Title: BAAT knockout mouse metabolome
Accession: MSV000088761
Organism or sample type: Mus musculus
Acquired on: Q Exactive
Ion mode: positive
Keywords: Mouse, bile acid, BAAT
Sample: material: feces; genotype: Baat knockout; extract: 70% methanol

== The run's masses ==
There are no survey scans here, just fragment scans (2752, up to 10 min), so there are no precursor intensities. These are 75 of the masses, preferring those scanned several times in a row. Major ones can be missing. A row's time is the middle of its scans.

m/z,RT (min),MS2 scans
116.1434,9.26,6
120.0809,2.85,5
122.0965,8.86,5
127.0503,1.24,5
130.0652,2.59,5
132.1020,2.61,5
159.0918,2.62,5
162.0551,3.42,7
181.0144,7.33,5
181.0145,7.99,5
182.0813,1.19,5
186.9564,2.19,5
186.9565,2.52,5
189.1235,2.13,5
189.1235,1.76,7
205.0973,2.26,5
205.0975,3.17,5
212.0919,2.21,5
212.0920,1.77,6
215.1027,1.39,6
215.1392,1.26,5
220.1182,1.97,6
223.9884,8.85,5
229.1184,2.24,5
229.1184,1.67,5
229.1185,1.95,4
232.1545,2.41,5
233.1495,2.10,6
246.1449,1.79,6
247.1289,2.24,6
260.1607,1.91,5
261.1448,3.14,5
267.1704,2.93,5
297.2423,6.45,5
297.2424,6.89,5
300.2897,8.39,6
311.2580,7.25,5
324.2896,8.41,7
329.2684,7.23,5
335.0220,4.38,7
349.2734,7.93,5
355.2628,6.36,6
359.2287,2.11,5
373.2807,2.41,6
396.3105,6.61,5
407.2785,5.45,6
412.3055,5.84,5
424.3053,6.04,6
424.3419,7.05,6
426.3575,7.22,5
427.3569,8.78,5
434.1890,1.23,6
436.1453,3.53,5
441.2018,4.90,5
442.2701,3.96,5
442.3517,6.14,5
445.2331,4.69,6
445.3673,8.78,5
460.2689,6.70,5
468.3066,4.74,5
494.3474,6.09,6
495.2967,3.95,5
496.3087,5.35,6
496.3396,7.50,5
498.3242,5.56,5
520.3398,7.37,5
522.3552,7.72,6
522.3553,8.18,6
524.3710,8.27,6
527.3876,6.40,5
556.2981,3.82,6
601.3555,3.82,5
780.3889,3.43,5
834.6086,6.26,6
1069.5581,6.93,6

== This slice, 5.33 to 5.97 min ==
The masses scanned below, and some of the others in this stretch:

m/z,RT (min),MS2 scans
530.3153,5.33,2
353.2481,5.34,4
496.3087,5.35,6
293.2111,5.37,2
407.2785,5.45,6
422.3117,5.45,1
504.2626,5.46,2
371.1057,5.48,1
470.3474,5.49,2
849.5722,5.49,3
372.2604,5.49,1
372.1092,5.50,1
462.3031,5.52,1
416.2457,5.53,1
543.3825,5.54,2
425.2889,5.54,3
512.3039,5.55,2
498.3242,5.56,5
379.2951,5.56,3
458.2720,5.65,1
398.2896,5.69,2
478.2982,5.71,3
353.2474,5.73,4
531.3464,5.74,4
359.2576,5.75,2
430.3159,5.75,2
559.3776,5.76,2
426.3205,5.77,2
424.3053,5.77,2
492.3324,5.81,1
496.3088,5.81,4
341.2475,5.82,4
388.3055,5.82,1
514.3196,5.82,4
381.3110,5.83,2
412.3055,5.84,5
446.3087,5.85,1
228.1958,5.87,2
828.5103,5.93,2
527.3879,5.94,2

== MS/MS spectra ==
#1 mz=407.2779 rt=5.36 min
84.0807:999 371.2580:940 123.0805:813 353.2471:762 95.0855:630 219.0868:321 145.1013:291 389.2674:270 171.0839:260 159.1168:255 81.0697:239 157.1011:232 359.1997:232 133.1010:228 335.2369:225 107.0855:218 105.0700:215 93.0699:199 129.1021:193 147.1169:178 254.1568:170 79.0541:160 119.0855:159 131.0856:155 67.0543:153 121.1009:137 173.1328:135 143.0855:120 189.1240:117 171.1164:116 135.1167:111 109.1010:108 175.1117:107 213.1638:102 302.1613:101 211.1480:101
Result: Neutral losses: H2O to 389.2674, 3 H2O to 353.2471. Low-mass fragments fit 173.1328 C13H17+, 171.1164 C13H15+, 159.1168 C12H15+, 157.1011 C12H13+, 147.1169 C11H15+, 145.1013 C11H13+, 143.0855 C11H11+, 135.1167 C10H15+, 133.1010 C10H13+, 131.0856 C10H11+, 129.1021 C6H13N2O+, 123.0805 C8H11O+, 121.1009 C9H13+, 119.0855 C9H11+, 109.1010 C8H13+, 107.0855 C8H11+, 105.0700 C8H9+, 95.0855 C7H11+, 93.0699 C7H9+, 84.0807 C5H10N+, 81.0697 C6H9+, 79.0541 C6H7+, 67.0543 C5H7+. Commonly read as 84.0807 (lysine or pipecolate immonium), though other structures fit. No confident formula. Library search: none.

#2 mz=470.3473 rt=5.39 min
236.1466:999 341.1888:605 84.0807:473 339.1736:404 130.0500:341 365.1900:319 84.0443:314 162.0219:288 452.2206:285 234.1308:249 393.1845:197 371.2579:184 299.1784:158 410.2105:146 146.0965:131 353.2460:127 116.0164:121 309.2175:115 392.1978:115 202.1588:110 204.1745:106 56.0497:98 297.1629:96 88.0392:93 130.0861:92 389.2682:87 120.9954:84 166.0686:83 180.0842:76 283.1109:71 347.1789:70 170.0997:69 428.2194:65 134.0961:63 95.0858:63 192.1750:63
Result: Best ion formula, uncertain: C26H48NO6+. This scan alone may not settle the call. Much of the strong signal is not assigned to this ion.

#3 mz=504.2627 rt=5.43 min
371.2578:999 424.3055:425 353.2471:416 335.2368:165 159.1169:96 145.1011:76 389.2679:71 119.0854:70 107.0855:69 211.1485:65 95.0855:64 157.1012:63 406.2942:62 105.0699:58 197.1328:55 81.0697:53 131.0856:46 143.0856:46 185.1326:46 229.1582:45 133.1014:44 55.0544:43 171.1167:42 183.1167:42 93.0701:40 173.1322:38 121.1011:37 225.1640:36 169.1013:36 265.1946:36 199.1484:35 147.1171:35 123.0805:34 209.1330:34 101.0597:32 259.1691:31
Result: The ion is C24H42NO8S+.

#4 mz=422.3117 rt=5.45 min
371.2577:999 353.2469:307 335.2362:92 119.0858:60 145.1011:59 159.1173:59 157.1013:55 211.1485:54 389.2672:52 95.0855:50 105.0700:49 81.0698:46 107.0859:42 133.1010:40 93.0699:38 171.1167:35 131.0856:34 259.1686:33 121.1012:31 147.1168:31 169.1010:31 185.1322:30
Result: Best ion formula, uncertain: C21H44NO7+. This scan alone may not settle the call. Much of the strong signal is not assigned to this ion.

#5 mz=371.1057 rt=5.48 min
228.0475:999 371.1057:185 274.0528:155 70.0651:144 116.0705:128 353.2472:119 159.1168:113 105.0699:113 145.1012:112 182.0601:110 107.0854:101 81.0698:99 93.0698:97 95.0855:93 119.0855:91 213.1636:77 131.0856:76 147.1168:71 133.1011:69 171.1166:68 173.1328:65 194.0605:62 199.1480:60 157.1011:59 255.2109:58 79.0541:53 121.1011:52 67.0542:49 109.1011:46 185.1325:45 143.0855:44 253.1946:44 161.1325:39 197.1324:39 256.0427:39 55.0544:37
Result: Best ion formula, uncertain: C19H19N2O4S+. Likely class: Carboxylic acids and derivatives.
Annotated peaks:
  67.0542 C5H7+
  70.0651 C4H8N+
  79.0541 C6H7+
  81.0698 C6H9+
  93.0698 C7H9+
  95.0855 C7H11+
  105.0699 C8H9+
  107.0854 C8H11+
  109.1011 C8H13+
  116.0705 C5H10NO2+
  119.0855 C9H11+
  121.1011 C9H13+
  131.0856 C10H11+
  133.1011 C10H13+
  143.0855 C11H11+
  145.1012 C11H13+
  147.1168 C11H15+
  157.1011 C12H13+
  159.1168 C12H15+
  171.1166 C13H15+
  182.0601 C12H8NO+
  194.0605 C13H8NO+
  228.0475 C13H10NOS+
  274.0528 C14H12NO3S+
  371.1057 precursor

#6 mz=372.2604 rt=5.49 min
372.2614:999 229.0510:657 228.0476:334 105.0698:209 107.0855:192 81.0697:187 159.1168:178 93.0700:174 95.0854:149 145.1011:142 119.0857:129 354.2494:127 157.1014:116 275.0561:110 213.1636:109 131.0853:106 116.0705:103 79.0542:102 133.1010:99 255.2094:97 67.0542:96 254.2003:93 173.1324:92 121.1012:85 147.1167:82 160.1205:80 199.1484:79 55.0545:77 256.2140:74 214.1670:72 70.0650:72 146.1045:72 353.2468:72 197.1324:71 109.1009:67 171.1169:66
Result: Neutral losses: H2O to 354.2494. Low-mass fragments fit 173.1324 C13H17+, 171.1169 C13H15+, 159.1168 C12H15+, 157.1014 C12H13+, 147.1167 C11H15+, 145.1011 C11H13+, 133.1010 C10H13+, 131.0853 C10H11+, 121.1012 C9H13+, 119.0857 C9H11+, 116.0705 C5H10NO2+, 109.1009 C8H13+, 107.0855 C8H11+, 105.0698 C8H9+, 95.0854 C7H11+, 93.0700 C7H9+, 81.0697 C6H9+, 79.0542 C6H7+, 70.0650 C4H8N+, 67.0542 C5H7+, 55.0545 C4H7+. No confident formula. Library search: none.

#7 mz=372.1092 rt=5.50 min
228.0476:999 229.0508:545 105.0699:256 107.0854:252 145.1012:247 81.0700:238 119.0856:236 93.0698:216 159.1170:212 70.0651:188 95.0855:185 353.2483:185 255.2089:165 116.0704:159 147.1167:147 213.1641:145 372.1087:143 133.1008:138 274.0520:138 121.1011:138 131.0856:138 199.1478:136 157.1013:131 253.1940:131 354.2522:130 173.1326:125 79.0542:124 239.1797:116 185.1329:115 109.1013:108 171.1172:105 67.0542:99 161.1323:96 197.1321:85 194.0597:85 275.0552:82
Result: Best ion formula, uncertain: C19H19N2O4S+. Likely class: Carboxylic acids and derivatives. The selected precursor is its M+1 isotope peak.

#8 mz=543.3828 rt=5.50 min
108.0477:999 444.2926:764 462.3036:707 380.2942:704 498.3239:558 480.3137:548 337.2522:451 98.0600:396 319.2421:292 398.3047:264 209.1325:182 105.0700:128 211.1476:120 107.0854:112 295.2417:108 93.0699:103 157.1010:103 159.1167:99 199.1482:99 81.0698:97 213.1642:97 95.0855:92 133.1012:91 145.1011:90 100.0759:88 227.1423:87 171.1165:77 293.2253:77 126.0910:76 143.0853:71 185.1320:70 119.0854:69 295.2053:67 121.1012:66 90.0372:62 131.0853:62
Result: C29H55N2O5S+; most likely C29H51NO5S as [M+NH4]+. No structure assigned. Likely class: Steroids and steroid derivatives.
Annotated peaks:
  81.0698 C6H9+
  90.0372 C3H8NS+
  93.0699 C7H9+
  95.0855 C7H11+
  98.0600 C5H8NO+
  100.0759 C5H10NO+
  105.0700 C8H9+
  107.0854 C8H11+
  108.0477 C3H10NOS+
  119.0854 C9H11+
  121.1012 C9H13+
  126.0910 C7H12NO+
  131.0853 C10H11+
  133.1012 C10H13+
  143.0853 C11H11+
  145.1011 C11H13+
  157.1010 C12H13+
  159.1167 C12H15+
  171.1165 C13H15+
  185.1320 C14H17+
  199.1482 C15H19+
  211.1476 C16H19+
  213.1642 C16H21+
  227.1423 C16H19O+
  295.2417 C22H31+
  319.2421 C16H35N2O2S+
  337.2522 C16H37N2O3S+
  380.2942 C26H38NO+
  398.3047 C26H40NO2+
  444.2926 C27H42NO2S+
  462.3036 C27H44NO3S+
  480.3137 C27H46NO4S+
  498.3239 C27H48NO5S+

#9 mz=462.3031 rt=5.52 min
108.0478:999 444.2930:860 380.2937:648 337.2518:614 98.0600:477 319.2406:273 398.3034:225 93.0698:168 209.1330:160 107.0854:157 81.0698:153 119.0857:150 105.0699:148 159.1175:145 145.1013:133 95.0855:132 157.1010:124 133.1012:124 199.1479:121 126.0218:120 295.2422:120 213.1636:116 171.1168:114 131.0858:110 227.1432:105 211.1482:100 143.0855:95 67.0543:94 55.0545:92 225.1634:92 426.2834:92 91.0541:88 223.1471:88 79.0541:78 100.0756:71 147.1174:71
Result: Best ion formula, uncertain: C27H44NO3S+. Likely class: Steroids and steroid derivatives.
Annotated peaks:
  55.0545 C4H7+
  67.0543 C5H7+
  79.0541 C6H7+
  81.0698 C6H9+
  91.0541 C7H7+
  93.0698 C7H9+
  95.0855 C7H11+
  98.0600 C5H8NO+
  100.0756 C5H10NO+
  105.0699 C8H9+
  107.0854 C8H11+
  108.0478 C3H10NOS+
  119.0857 C9H11+
  126.0218 C2H8NO3S+
  131.0858 C10H11+
  133.1012 C10H13+
  143.0855 C11H11+
  145.1013 C11H13+
  147.1174 C11H15+
  157.1010 C12H13+
  159.1175 C12H15+
  171.1168 C13H15+
  199.1479 C15H19+
  209.1330 C16H17+
  211.1482 C16H19+
  213.1636 C16H21+
  223.1471 C17H19+
  225.1634 C17H21+
  227.1432 C16H19O+
  295.2422 C22H31+
  337.2518 C24H33O+
  380.2937 C26H38NO+
  426.2834 C27H40NOS+
  444.2930 C27H42NO2S+
Structure candidates, most likely first:
  CC(CCC(=O)NCCS(C)=O)C1CCC2C3C(O)CC4CC(O)CCC4(C)C3CC(O)C12C as [M+H-2H2O]+: 0.15
  CC(CCC(=O)NCCS(C)=O)C1CCC2C3C=CC4CC(O)CCC4(C)C3CC(O)C12C as [M+H-H2O]+ (in silico): 0.12
  something else: 0.73

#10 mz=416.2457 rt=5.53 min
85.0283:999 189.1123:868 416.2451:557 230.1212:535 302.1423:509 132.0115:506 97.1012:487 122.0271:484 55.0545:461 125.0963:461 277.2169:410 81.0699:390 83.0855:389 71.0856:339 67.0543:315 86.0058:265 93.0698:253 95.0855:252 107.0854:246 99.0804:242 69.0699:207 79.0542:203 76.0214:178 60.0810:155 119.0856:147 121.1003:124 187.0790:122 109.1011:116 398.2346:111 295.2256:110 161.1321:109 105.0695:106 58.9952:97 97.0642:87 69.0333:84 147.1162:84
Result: Neutral losses: H2O to 398.2346. Formula candidates: C21H38NO5S+, score 0.89. Top candidate: [M+H]+ of C21H37NO5S. Under C21H38NO5S+: fragment formulas: 398.2346 C21H36NO4S+, 302.1423 C14H24NO4S+, 277.2169 C18H29O2+, 230.1212 C11H20NO2S+, 189.1123 C9H17O4+, 187.0790 C9H15O2S+, 161.1321 C12H17+, 147.1162 C11H15+, 132.0115 C4H6NO2S+, 125.0963 C8H13O+, 122.0271 C3H8NO2S+, 121.1003 C9H13+, 119.0856 C9H11+, 109.1011 C8H13+, 107.0854 C8H11+, 105.0695 C8H9+, 99.0804 C6H11O+, 97.1012 C7H13+, 97.0642 C6H9O+, 95.0855 C7H11+, 93.0698 C7H9+, 86.0058 C3H4NS+, 85.0283 C4H5O2+, 83.0855 C6H11+, 81.0699 C6H9+, 79.0542 C6H7+, 76.0214 C2H6NS+, 71.0856 C5H11+, 69.0699 C5H9+, 69.0333 C4H5O+, 67.0543 C5H7+, 60.0810 C3H10N+, 58.9952 C2H3S+, 55.0545 C4H7+. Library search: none.

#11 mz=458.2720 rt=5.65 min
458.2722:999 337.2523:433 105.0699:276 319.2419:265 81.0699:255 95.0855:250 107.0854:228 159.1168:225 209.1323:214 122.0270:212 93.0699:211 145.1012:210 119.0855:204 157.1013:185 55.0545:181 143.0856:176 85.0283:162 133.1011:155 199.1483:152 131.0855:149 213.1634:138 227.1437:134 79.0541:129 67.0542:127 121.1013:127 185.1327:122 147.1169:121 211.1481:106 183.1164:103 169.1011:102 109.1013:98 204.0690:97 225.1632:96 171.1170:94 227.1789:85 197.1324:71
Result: Best ion formula, uncertain: C27H40NO3S+.
Annotated peaks:
  55.0545 C4H7+
  67.0542 C5H7+
  79.0541 C6H7+
  81.0699 C6H9+
  85.0283 C4H5O2+
  93.0699 C7H9+
  95.0855 C7H11+
  105.0699 C8H9+
  107.0854 C8H11+
  109.1013 C8H13+
  119.0855 C9H11+
  121.1013 C9H13+
  122.0270 C3H8NO2S+
  131.0855 C10H11+
  133.1011 C10H13+
  143.0856 C11H11+
  145.1012 C11H13+
  147.1169 C11H15+
  157.1013 C12H13+
  159.1168 C12H15+
  169.1011 C13H13+
  171.1170 C13H15+
  183.1164 C14H15+
  185.1327 C14H17+
  197.1324 C15H17+
  199.1483 C15H19+
  204.0690 C8H14NO3S+
  209.1323 C16H17+
  211.1481 C16H19+
  213.1634 C16H21+
  225.1632 C17H21+
  227.1437 C16H19O+
  227.1789 C17H23+
  319.2419 C24H31+
  337.2523 C24H33O+
  458.2722 precursor

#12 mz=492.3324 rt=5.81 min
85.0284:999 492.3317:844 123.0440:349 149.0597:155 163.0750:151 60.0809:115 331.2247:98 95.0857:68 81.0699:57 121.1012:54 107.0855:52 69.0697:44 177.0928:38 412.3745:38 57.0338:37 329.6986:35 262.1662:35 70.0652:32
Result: C28H46NO6+; most likely C28H45NO6 as [M+H]+. No structure assigned. Likely class: Fatty Acyls.
Annotated peaks:
  60.0809 C3H10N+
  69.0697 C5H9+
  81.0699 C6H9+
  85.0284 C4H5O2+
  95.0857 C7H11+
  107.0855 C8H11+
  121.1012 C9H13+
  123.0440 C7H7O2+
  149.0597 C9H9O2+
  163.0750 C10H11O2+
  492.3317 precursor
Structure candidates for C28H45NO6 [M+H]+, most likely first:
  C[N+](C)(C)CC(CC(=O)[O-])OC(=O)CCCCCC=CCCCCCCCc1cc(O)cc(O)c1 (in silico): 0.18
  something else: 0.82

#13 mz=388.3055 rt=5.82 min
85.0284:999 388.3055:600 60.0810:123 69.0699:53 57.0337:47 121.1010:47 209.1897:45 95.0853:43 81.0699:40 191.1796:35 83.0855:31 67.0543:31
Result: acylcarnitine; CAR 14:0;O; C21H41NO5; [M+H]+.
Annotated peaks:
  57.0337 C3H5O+
  60.0810 C3H10N+
  69.0699 C5H9+
  85.0284 C4H5O2+
  95.0853 C7H11+
  121.1010 C9H13+
  209.1897 C14H25O+
  388.3055 precursor

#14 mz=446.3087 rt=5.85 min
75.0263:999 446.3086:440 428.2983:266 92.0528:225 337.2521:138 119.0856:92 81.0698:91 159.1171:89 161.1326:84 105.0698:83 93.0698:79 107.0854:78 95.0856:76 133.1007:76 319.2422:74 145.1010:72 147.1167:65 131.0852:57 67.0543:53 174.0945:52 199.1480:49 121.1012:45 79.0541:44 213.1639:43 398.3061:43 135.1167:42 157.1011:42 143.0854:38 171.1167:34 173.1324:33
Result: Level 3: related to the [M+H-2H2O]+ ion of Met-bMCA, CSCCC(NC(=O)CCC(C)C1CCC2C3C(O)C(O)C4CC(O)CCC4(C)C3CCC12C)C(=O)O, with -C2H2O2 (-58.0055 Da). Ion formula C27H44NO2S+. The link is tentative.
Annotated peaks:
  75.0263 C3H7S+
  81.0698 C6H9+
  92.0528 C3H10NS+
  95.0856 C7H11+
  105.0698 C8H9+
  107.0854 C8H11+
  119.0856 C9H11+
  121.1012 C9H13+
  131.0852 C10H11+
  133.1007 C10H13+
  135.1167 C10H15+
  145.1010 C11H13+
  147.1167 C11H15+
  157.1011 C12H13+
  159.1171 C12H15+
  161.1326 C12H17+
  171.1167 C13H15+
  173.1324 C13H17+
  174.0945 C8H16NOS+
  199.1480 C15H19+
  213.1639 C16H21+
  319.2422 C24H31+
  337.2521 C24H33O+
  398.3061 C26H40NO2+
  428.2983 C27H42NOS+
  446.3086 precursor

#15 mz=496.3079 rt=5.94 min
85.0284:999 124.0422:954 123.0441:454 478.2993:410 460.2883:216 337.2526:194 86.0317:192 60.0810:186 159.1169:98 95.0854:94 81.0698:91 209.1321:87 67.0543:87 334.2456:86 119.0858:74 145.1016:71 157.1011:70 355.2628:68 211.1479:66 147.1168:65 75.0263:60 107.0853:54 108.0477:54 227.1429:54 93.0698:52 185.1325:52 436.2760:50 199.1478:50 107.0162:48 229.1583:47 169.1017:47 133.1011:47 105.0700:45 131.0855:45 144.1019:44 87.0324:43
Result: C27H46NO5S+; most likely C27H47NO6S as [M+H-H2O]+. No structure assigned. Likely class: Steroids and steroid derivatives. This scan alone may not settle the call.
Annotated peaks:
  60.0810 C3H10N+
  67.0543 C5H7+
  75.0263 C3H7S+
  81.0698 C6H9+
  85.0284 C4H5O2+
  93.0698 C7H9+
  95.0854 C7H11+
  105.0700 C8H9+
  107.0162 C3H7O2S+
  107.0853 C8H11+
  108.0477 C3H10NOS+
  119.0858 C9H11+
  123.0441 C7H7O2+
  124.0422 C3H10NO2S+
  131.0855 C10H11+
  133.1011 C10H13+
  144.1019 C7H14NO2+
  145.1016 C11H13+
  147.1168 C11H15+
  157.1011 C12H13+
  159.1169 C12H15+
  169.1017 C13H13+
  185.1325 C14H17+
  199.1478 C15H19+
  209.1321 C16H17+
  211.1479 C16H19+
  227.1429 C16H19O+
  229.1583 C16H21O+
  337.2526 C24H33O+
  355.2628 C24H35O2+
  460.2883 C27H42NO3S+
  478.2993 C27H44NO4S+

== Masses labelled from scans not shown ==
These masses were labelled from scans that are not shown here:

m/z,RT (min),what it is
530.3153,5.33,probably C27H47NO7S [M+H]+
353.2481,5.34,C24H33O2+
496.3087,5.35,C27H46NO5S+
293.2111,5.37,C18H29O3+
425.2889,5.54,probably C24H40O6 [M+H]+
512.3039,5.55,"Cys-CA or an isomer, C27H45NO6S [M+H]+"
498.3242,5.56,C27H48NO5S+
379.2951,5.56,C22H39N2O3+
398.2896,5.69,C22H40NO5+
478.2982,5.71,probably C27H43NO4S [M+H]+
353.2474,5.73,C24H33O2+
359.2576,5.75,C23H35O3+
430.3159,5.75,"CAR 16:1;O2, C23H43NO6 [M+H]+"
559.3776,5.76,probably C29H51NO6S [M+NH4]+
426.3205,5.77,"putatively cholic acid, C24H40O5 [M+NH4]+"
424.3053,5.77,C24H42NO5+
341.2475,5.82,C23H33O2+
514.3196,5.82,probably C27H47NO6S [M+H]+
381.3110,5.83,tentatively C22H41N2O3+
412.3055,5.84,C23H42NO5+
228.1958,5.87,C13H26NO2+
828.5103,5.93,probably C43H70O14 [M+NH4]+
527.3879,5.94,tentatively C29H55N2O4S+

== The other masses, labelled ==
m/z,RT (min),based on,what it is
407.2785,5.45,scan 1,unknown
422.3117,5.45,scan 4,tentatively C21H44NO7+ (the spectrum may be mixed)
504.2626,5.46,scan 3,probably C24H42NO8S+
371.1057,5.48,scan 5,tentatively C19H19N2O4S+
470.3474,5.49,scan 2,tentatively C26H48NO6+ (the spectrum may be mixed)
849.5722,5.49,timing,probably [2M+H]+ of the molecule that gives 425.2889 (C24H40O6)
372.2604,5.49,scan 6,unknown
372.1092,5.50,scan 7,perhaps an isotope peak of C19H19N2O4S+
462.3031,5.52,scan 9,tentatively C27H44NO3S+
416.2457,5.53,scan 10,unknown
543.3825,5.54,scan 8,probably C29H51NO5S [M+NH4]+
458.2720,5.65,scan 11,tentatively C27H40NO3S+
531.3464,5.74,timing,probably [M+NH4]+ of the molecule that gives 514.3196 (C27H47NO6S)
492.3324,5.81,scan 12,probably C28H45NO6 [M+H]+
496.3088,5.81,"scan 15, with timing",probably [M+H-H2O]+ of the molecule that gives 514.3196 (C27H47NO6S)
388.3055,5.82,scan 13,"CAR 14:0;O, C21H41NO5 [M+H]+"
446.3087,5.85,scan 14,C27H44NO2S+

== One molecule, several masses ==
- At 5.54 min, 2 masses probably come from one molecule, C24H40O6: 425.2889 [M+H]+ and 849.5722 [2M+H]+.
- At 5.82 min, 3 masses probably come from one molecule, C27H47NO6S: 514.3196 [M+H]+, 531.3464 [M+NH4]+ and 496.3088 [M+H-H2O]+.